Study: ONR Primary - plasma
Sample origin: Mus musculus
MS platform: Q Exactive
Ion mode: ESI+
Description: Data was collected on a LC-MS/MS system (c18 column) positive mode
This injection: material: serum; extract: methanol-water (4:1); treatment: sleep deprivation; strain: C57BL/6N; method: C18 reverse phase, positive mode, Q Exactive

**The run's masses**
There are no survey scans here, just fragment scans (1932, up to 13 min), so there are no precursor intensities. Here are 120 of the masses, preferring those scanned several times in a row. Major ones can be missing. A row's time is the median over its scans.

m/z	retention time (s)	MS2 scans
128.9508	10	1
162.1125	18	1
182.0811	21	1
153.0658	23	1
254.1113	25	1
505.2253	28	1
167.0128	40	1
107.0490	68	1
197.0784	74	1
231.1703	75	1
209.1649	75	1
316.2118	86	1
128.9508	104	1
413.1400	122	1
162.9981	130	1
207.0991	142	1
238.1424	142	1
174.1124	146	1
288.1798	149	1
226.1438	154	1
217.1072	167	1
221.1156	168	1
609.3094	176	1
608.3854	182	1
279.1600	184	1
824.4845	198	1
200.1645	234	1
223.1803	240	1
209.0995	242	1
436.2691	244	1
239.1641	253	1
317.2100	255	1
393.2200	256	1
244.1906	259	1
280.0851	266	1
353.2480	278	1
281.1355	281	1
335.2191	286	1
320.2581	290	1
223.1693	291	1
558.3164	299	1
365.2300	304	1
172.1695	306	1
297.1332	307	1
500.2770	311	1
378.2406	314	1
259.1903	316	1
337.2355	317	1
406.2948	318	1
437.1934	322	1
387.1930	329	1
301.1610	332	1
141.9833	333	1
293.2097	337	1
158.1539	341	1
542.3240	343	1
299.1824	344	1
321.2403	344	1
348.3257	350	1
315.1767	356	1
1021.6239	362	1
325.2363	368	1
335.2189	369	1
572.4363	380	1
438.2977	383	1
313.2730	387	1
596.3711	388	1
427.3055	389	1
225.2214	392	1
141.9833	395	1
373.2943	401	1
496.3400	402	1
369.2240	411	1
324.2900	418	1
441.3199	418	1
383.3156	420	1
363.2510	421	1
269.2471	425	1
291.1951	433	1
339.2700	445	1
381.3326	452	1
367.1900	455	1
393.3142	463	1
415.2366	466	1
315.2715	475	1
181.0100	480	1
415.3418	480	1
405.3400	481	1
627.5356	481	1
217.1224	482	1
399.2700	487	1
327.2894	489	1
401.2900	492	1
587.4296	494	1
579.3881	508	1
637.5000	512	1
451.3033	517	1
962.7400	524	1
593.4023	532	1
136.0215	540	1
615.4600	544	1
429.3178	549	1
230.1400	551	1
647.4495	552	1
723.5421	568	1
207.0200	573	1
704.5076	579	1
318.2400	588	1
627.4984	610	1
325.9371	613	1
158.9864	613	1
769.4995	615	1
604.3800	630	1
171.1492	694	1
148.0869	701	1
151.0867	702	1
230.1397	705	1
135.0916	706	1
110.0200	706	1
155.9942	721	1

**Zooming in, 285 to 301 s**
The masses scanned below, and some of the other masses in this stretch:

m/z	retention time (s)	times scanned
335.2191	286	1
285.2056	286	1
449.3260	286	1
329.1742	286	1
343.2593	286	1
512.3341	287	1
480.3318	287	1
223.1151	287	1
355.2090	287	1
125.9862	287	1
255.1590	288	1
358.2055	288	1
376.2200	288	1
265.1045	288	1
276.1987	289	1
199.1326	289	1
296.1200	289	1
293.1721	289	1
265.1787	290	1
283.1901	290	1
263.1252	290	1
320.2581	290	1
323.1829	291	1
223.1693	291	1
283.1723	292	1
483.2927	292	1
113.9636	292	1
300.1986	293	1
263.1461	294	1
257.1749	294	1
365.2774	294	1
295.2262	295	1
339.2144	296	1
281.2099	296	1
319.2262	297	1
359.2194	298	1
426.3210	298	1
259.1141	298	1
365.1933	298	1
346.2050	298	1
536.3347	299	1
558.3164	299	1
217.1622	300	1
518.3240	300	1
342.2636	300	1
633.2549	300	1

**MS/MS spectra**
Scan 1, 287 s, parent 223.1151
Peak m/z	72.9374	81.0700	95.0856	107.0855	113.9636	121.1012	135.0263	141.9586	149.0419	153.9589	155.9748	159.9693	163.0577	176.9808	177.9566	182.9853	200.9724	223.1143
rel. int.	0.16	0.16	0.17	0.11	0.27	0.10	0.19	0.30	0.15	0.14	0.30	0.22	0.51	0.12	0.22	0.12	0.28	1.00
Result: Best ion formula, uncertain: C13H19OS+. This spectrum alone may not be enough to confirm it.

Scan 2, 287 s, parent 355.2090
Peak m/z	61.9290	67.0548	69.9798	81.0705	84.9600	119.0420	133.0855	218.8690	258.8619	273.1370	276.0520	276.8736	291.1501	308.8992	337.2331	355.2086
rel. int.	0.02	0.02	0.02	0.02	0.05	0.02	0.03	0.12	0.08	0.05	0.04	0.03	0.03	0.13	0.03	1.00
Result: Best ion formula, uncertain: C15H27N6O4+. Another ion of the same compound would help confirm this.

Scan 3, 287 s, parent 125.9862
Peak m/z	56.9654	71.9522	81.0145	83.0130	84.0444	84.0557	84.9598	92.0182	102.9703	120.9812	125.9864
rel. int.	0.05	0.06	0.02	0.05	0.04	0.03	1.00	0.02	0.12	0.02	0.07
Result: Likely calcium adduct ion: CaC3H4NO2+. Estimated probability 0.65.

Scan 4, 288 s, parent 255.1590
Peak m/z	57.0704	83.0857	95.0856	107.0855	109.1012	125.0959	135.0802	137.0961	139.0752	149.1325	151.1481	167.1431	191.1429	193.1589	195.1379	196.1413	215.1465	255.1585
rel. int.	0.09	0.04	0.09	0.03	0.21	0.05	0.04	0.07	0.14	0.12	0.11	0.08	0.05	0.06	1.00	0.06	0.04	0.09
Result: Ion formula C14H23O4+; adduct and structure open. Estimated probability 0.99.
Peak assignments:
- 255.1585 = C14H23O4+ precursor
- 195.1379 = C12H19O2+ loss of C2H4O2
- 193.1589 = C13H21O+ loss of CH2O3
- 191.1429 = C13H19O+ loss of CH2O2 + H2O
- 167.1431 = C11H19O+ loss of C3H4O3
- 151.1481 = C11H19+
- 149.1325 = C11H17+
- 139.0752 = C8H11O2+
- 137.0961 = C9H13O+
- 135.0802 = C9H11O+
- 125.0959 = C8H13O+
- 109.1012 = C8H13+
- 95.0856 = C7H11+
- 57.0704 = C4H9+

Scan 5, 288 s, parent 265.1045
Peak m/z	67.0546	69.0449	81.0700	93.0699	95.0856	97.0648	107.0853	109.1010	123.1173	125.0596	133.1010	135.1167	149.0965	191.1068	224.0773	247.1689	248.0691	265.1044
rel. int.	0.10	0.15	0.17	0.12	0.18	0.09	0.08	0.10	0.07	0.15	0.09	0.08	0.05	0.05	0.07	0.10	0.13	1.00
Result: Best ion formula, uncertain: C12H18NaO5+. Estimated probability 0.53.
Peak assignments:
- 265.1044 = C12H18NaO5+ precursor
- 191.1068 = C12H15O2+
- 149.0965 = C10H13O+
- 135.1167 = C10H15+
- 133.1010 = C10H13+
- 125.0596 = C7H9O2+
- 123.1173 = C9H15+
- 109.1010 = C8H13+
- 107.0853 = C8H11+
- 97.0648 = C6H9O+
- 95.0856 = C7H11+
- 93.0699 = C7H9+
- 81.0700 = C6H9+
- 67.0546 = C5H7+

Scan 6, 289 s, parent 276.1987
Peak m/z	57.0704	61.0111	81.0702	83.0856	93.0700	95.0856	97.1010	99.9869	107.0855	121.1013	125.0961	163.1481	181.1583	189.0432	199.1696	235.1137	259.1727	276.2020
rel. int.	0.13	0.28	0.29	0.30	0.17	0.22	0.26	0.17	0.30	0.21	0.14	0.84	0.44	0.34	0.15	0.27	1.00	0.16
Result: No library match. Candidate ion formulas, none certain: C14H30NO2S+ 0.81. If right, neutral C14H29NO2S, [M+H]+. Assuming C14H30NO2S+: assigned product ions: 259.1727 C14H27O2S+, 199.1696 C12H23O2+, 181.1583 C12H21O+, 163.1481 C12H19+, 125.0961 C8H13O+, 121.1013 C9H13+, 107.0855 C8H11+, 97.1010 C7H13+, 95.0856 C7H11+, 93.0700 C7H9+, 83.0856 C6H11+, 81.0702 C6H9+, 61.0111 C2H5S+, 57.0704 C4H9+. Mass differences fit NH3 to 259.1727.

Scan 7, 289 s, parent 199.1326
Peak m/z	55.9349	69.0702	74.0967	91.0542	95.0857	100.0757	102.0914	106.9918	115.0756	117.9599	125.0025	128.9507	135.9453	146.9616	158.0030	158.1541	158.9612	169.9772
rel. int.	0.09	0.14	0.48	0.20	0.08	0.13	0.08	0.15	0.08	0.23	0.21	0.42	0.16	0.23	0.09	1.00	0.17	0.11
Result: Best ion formula, uncertain: C11H19O3+. This spectrum alone may not be enough to confirm it. Much of the strong signal is not assigned to this ion.

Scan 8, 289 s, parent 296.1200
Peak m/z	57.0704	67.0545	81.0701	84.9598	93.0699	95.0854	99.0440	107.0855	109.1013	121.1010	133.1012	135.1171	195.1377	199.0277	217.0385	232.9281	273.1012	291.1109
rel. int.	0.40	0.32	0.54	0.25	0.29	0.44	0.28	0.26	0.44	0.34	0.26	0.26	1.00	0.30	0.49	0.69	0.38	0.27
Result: Best ion formula, uncertain: C18H19NOP+. Another ion of the same compound would help confirm this.

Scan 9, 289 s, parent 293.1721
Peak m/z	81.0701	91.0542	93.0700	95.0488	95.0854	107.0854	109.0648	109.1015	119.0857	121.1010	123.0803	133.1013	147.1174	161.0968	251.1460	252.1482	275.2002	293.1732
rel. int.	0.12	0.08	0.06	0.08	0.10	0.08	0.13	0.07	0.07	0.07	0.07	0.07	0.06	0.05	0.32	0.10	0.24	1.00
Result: C15H26NaO4+; most likely C15H26O4 as [M+Na]+. No structure assigned. Estimated probability 0.71.
Peak assignments:
- 293.1732 = C15H26NaO4+ precursor
- 161.0968 = C11H13O+
- 147.1174 = C11H15+
- 133.1013 = C10H13+
- 123.0803 = C8H11O+
- 121.1010 = C9H13+
- 119.0857 = C9H11+
- 109.1015 = C8H13+
- 109.0648 = C7H9O+
- 107.0854 = C8H11+
- 95.0854 = C7H11+
- 95.0488 = C6H7O+
- 93.0700 = C7H9+
- 91.0542 = C7H7+
- 81.0701 = C6H9+

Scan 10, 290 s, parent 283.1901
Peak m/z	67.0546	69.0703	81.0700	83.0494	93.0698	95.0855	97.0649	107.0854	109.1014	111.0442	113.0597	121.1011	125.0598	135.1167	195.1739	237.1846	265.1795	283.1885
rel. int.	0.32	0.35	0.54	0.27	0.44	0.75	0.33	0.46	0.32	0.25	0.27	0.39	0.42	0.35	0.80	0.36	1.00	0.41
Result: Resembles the [M+H-H2O]+ spectrum of 5-(6-Methyl-6-hydroxyheptyl)furan-2(5H)-one (CC(C)(O)CCCCCC1C=CC(=O)O1, m/z 195.1380); the precursor differs by +C4H8O2. Ion formula C16H27O4+. The formula is firmer than the structure.
Peak assignments:
- 283.1885 = C16H27O4+ precursor
- 265.1795 = C16H25O3+ loss of H2O
- 237.1846 = C15H25O2+ loss of CH2O2
- 135.1167 = C10H15+
- 125.0598 = C7H9O2+
- 121.1011 = C9H13+
- 113.0597 = C6H9O2+
- 111.0442 = C6H7O2+
- 109.1014 = C8H13+
- 107.0854 = C8H11+
- 97.0649 = C6H9O+
- 95.0855 = C7H11+
- 93.0698 = C7H9+
- 83.0494 = C5H7O+
- 81.0700 = C6H9+
- 69.0703 = C5H9+
- 67.0546 = C5H7+

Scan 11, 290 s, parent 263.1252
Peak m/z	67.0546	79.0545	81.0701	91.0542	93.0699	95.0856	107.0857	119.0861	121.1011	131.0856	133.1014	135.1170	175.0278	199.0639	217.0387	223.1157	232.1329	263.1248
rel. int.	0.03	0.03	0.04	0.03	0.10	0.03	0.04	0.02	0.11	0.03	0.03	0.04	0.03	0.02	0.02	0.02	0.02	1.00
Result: Ion formula C13H20NaO4+; adduct and structure open. Another ion of the same compound would help confirm this. Estimated probability 0.94.
Peak assignments:
- 263.1248 = C13H20NaO4+ precursor
- 135.1170 = C10H15+
- 133.1014 = C10H13+
- 131.0856 = C10H11+
- 121.1011 = C9H13+
- 119.0861 = C9H11+
- 107.0857 = C8H11+
- 95.0856 = C7H11+
- 93.0699 = C7H9+
- 91.0542 = C7H7+
- 81.0701 = C6H9+
- 79.0545 = C6H7+
- 67.0546 = C5H7+

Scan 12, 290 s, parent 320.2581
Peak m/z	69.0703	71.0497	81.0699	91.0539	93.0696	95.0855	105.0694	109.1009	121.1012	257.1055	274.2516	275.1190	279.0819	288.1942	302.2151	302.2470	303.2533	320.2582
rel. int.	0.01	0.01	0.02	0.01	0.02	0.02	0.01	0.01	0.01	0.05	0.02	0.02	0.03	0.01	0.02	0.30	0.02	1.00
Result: Ion formula C20H34NO2+; adduct and structure open. Estimated probability 1.00.
Peak assignments:
- 320.2582 = C20H34NO2+ precursor
- 302.2470 = C20H32NO+ loss of H2O
- 95.0855 = C7H11+
- 93.0696 = C7H9+
- 91.0539 = C7H7+
- 81.0699 = C6H9+

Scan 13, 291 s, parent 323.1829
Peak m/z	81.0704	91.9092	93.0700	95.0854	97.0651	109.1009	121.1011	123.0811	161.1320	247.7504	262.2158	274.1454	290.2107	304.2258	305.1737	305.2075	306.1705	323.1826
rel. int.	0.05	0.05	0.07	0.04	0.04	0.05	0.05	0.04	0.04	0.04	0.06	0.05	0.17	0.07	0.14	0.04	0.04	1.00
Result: Best ion formula, uncertain: C16H28NaO5+.

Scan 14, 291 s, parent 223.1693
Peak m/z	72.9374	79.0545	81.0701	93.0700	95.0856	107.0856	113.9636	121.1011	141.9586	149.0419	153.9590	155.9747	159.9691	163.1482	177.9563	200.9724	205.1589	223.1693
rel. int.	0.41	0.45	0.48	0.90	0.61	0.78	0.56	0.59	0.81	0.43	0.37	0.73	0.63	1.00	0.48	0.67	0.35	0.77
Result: Ion formula C14H23O2+; adduct and structure open. Estimated probability 0.97.
Peak assignments:
- 223.1693 = C14H23O2+ precursor
- 205.1589 = C14H21O+ loss of H2O
- 163.1482 = C12H19+ loss of C2H4O2
- 121.1011 = C9H13+
- 107.0856 = C8H11+
- 95.0856 = C7H11+
- 93.0700 = C7H9+
- 81.0701 = C6H9+
- 79.0545 = C6H7+

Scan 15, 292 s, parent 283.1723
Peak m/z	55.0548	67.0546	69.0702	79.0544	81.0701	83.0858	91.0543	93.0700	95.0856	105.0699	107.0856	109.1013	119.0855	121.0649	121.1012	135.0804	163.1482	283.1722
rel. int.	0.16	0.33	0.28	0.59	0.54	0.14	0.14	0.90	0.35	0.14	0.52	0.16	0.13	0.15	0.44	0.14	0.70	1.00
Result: Best ion formula, uncertain: C16H27O2S+. Another ion of the same compound would help confirm this. Estimated probability 0.90.
Peak assignments:
- 283.1722 = C16H27O2S+ precursor
- 163.1482 = C12H19+
- 135.0804 = C9H11O+
- 121.1012 = C9H13+
- 121.0649 = C8H9O+
- 119.0855 = C9H11+
- 109.1013 = C8H13+
- 107.0856 = C8H11+
- 105.0699 = C8H9+
- 95.0856 = C7H11+
- 93.0700 = C7H9+
- 91.0543 = C7H7+
- 83.0858 = C6H11+
- 81.0701 = C6H9+
- 79.0544 = C6H7+
- 69.0702 = C5H9+
- 67.0546 = C5H7+
- 55.0548 = C4H7+

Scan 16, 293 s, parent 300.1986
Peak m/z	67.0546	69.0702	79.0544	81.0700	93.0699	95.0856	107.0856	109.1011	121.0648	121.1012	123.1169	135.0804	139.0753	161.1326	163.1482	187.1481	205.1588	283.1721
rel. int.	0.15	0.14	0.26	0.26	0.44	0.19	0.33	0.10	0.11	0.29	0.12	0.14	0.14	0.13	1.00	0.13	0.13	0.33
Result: Ion formula C16H30NO2S+; adduct and structure open. Estimated probability 0.93.
Peak assignments:
- 283.1721 = C16H27O2S+ loss of NH3
- 205.1588 = C14H21O+
- 187.1481 = C14H19+
- 163.1482 = C12H19+
- 161.1326 = C12H17+
- 139.0753 = C8H11O2+
- 135.0804 = C9H11O+
- 123.1169 = C9H15+
- 121.1012 = C9H13+
- 121.0648 = C8H9O+
- 109.1011 = C8H13+
- 107.0856 = C8H11+
- 95.0856 = C7H11+
- 93.0699 = C7H9+
- 81.0700 = C6H9+
- 79.0544 = C6H7+
- 69.0702 = C5H9+
- 67.0546 = C5H7+

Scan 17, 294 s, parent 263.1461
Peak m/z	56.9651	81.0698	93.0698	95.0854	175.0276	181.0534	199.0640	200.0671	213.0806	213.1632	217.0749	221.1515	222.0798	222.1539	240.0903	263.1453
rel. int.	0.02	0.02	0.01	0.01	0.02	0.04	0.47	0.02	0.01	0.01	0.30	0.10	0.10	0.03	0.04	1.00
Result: Best ion formula, uncertain: C8H19N6O4+. This spectrum alone may not be enough to confirm it.

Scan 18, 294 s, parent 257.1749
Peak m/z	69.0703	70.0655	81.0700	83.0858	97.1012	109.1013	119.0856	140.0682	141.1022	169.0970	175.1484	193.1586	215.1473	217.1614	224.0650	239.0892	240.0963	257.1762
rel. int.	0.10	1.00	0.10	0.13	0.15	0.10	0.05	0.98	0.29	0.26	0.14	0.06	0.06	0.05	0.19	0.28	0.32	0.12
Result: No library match. No formula scored well. Small ions: 109.1013 C8H13+, 97.1012 C7H13+, 83.0858 C6H11+, 81.0700 C6H9+, 70.0655 C4H8N+, 69.0703 C5H9+.

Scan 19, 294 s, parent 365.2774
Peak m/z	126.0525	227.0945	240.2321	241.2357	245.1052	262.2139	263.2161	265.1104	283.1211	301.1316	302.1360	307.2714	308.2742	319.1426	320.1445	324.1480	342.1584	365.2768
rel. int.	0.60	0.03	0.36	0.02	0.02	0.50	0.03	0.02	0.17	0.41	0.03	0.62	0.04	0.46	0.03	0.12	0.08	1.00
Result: [M+Na]+ of C19H38N2O3: Lauramidopropyl betaine, CCCCCCCCCCCC(=O)NCCC[N+](C)(C)CC(=O)[O-], or an isomer much like it. Estimated probability 0.97.
Peak assignments:
- 365.2768 = C19H38N2NaO3+ precursor
- 307.2714 = C17H36N2NaO+ loss of C2H2O2
- 262.2139 = C15H29NNaO+
- 240.2321 = C15H30NO+
- 126.0525 = C4H9NNaO2+

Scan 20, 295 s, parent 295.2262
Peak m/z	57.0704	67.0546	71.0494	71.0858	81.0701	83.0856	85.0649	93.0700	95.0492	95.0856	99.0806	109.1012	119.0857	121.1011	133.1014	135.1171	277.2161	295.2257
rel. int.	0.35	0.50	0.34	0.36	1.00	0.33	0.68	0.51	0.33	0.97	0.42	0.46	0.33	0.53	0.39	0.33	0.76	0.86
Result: Ion formula C18H31O3+; adduct and structure open. Estimated probability 1.00.
Peak assignments:
- 295.2257 = C18H31O3+ precursor
- 277.2161 = C18H29O2+ loss of H2O
- 135.1171 = C10H15+
- 133.1014 = C10H13+
- 121.1011 = C9H13+
- 119.0857 = C9H11+
- 109.1012 = C8H13+
- 99.0806 = C6H11O+
- 95.0856 = C7H11+
- 95.0492 = C6H7O+
- 93.0700 = C7H9+
- 85.0649 = C5H9O+
- 83.0856 = C6H11+
- 81.0701 = C6H9+
- 71.0858 = C5H11+
- 71.0494 = C4H7O+
- 67.0546 = C5H7+
- 57.0704 = C4H9+

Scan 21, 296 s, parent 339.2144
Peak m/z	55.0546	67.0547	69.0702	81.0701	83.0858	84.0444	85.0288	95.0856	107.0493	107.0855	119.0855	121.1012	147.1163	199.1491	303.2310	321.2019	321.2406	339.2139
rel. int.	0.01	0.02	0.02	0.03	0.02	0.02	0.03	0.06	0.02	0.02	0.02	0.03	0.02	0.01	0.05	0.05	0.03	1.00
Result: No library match. No formula scored well. Small ions: 147.1163 C11H15+, 121.1012 C9H13+, 119.0855 C9H11+, 107.0855 C8H11+, 107.0493 C7H7O+, 95.0856 C7H11+, 85.0288 C4H5O2+, 84.0444 C4H6NO+, 83.0858 C6H11+, 81.0701 C6H9+, 69.0702 C5H9+, 67.0547 C5H7+, 55.0546 C4H7+.

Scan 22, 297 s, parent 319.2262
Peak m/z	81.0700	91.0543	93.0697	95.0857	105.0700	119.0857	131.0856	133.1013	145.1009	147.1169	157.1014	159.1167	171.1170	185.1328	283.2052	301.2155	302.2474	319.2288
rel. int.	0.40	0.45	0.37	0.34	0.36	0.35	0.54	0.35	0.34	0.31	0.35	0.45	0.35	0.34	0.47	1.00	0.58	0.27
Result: Ion formula C20H31O3+; adduct and structure open. Estimated probability 1.00.
Peak assignments:
- 319.2288 = C20H31O3+ precursor
- 301.2155 = C20H29O2+ loss of H2O
- 283.2052 = C20H27O+ loss of 2 H2O
- 185.1328 = C14H17+
- 171.1170 = C13H15+
- 159.1167 = C12H15+
- 157.1014 = C12H13+
- 147.1169 = C11H15+
- 145.1009 = C11H13+
- 133.1013 = C10H13+
- 131.0856 = C10H11+
- 119.0857 = C9H11+
- 105.0700 = C8H9+
- 95.0857 = C7H11+
- 93.0697 = C7H9+
- 91.0543 = C7H7+
- 81.0700 = C6H9+

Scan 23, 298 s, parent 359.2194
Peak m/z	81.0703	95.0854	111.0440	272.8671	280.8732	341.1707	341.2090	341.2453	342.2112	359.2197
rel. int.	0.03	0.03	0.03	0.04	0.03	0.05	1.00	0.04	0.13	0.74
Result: Ion formula C20H32NaO4+; adduct and structure open. A better scan would help confirm this. Estimated probability 0.91.
Peak assignments:
- 359.2197 = C20H32NaO4+ precursor
- 341.2090 = C20H30NaO3+ loss of H2O

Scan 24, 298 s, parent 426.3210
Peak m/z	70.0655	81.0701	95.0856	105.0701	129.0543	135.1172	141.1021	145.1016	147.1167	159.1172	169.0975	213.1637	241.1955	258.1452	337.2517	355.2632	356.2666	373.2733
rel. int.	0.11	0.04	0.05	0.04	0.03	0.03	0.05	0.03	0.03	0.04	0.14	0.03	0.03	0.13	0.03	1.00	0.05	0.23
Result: Ion formula C24H44NO5+; adduct and structure open. Estimated probability 1.00.
Peak assignments:
- 373.2733 = C24H37O3+ loss of 2 H2O + NH3
- 355.2632 = C24H35O2+
- 159.1172 = C12H15+
- 95.0856 = C7H11+

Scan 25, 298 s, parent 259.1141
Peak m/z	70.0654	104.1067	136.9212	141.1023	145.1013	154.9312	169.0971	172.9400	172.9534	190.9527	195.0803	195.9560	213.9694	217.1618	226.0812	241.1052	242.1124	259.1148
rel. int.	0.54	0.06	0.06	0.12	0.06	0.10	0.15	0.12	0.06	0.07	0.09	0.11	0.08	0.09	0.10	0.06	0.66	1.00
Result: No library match. No formula scored well. Small ions: 145.1013 C11H13+.

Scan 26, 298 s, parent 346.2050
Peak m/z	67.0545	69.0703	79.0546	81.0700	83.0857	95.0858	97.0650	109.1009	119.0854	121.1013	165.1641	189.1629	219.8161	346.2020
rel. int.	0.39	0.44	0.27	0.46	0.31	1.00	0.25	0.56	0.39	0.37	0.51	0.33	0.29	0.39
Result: Best ion formula, uncertain: C17H32NO4S+. Estimated probability 0.55.
Peak assignments:
- 346.2020 = C17H32NO4S+ precursor
- 189.1629 = C14H21+
- 165.1641 = C12H21+
- 121.1013 = C9H13+
- 119.0854 = C9H11+
- 109.1009 = C8H13+
- 97.0650 = C6H9O+
- 95.0858 = C7H11+
- 83.0857 = C6H11+
- 81.0700 = C6H9+
- 79.0546 = C6H7+
- 69.0703 = C5H9+
- 67.0545 = C5H7+

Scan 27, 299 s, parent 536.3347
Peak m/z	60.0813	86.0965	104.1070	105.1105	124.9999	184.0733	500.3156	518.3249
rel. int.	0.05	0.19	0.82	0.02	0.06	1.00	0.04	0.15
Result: Tentatively the lipid LPC 18:2;O (C26H50NO8P, [M+H]+). Estimated probability 0.95.
Peak assignments:
- 518.3249 = C26H49NO7P+ loss of H2O
- 184.0733 = C5H15NO4P+
- 124.9999 = C2H6O4P+
- 104.1070 = C5H14NO+
- 86.0965 = C5H12N+
- 60.0813 = C3H10N+

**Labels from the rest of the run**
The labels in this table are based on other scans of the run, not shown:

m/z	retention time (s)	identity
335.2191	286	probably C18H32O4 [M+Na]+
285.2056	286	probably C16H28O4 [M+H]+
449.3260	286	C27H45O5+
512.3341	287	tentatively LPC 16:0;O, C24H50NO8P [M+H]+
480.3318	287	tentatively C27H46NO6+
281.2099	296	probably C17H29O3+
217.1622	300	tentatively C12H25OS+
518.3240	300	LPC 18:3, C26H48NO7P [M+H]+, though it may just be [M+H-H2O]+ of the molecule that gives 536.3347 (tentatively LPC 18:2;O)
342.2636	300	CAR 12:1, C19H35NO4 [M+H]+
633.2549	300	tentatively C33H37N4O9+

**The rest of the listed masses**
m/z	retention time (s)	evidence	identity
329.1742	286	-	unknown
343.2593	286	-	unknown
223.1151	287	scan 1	tentatively C13H19OS+
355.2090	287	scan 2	tentatively C15H27N6O4+
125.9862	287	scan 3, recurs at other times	probably a calcium adduct ion (perhaps background, or a peak's tail)
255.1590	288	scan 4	C14H23O4+
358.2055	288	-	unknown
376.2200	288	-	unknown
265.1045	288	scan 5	tentatively C12H18NaO5+
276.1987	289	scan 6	unknown
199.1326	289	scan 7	tentatively C11H19O3+ (the spectrum may be mixed)
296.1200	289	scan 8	tentatively C18H19NOP+
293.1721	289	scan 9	probably C15H26O4 [M+Na]+
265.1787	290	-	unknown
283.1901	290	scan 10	C16H27O4+
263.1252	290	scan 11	probably C13H20NaO4+
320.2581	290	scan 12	C20H34NO2+
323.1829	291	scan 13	tentatively C16H28NaO5+
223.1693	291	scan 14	C14H23O2+
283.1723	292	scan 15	tentatively C16H27O2S+
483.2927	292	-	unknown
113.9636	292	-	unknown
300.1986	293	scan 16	C16H30NO2S+
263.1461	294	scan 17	tentatively C8H19N6O4+
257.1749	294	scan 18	unknown
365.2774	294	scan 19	Lauramidopropyl betaine or an isomer, C19H38N2O3 [M+Na]+, usually a lab contaminant
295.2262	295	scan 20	C18H31O3+
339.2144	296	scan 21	unknown
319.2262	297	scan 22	C20H31O3+
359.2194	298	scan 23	probably C20H32NaO4+
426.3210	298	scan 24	C24H44NO5+
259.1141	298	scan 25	unknown
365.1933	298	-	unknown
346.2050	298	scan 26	tentatively C17H32NO4S+
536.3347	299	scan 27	tentatively LPC 18:2;O, C26H50NO8P [M+H]+
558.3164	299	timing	probably [M+Na]+ of the molecule that gives 536.3347 (tentatively LPC 18:2;O)

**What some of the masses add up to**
- At 299 s, 2 masses probably come from one molecule, tentatively LPC 18:2;O (C26H50NO8P): 536.3347 [M+H]+ and 558.3164 [M+Na]+.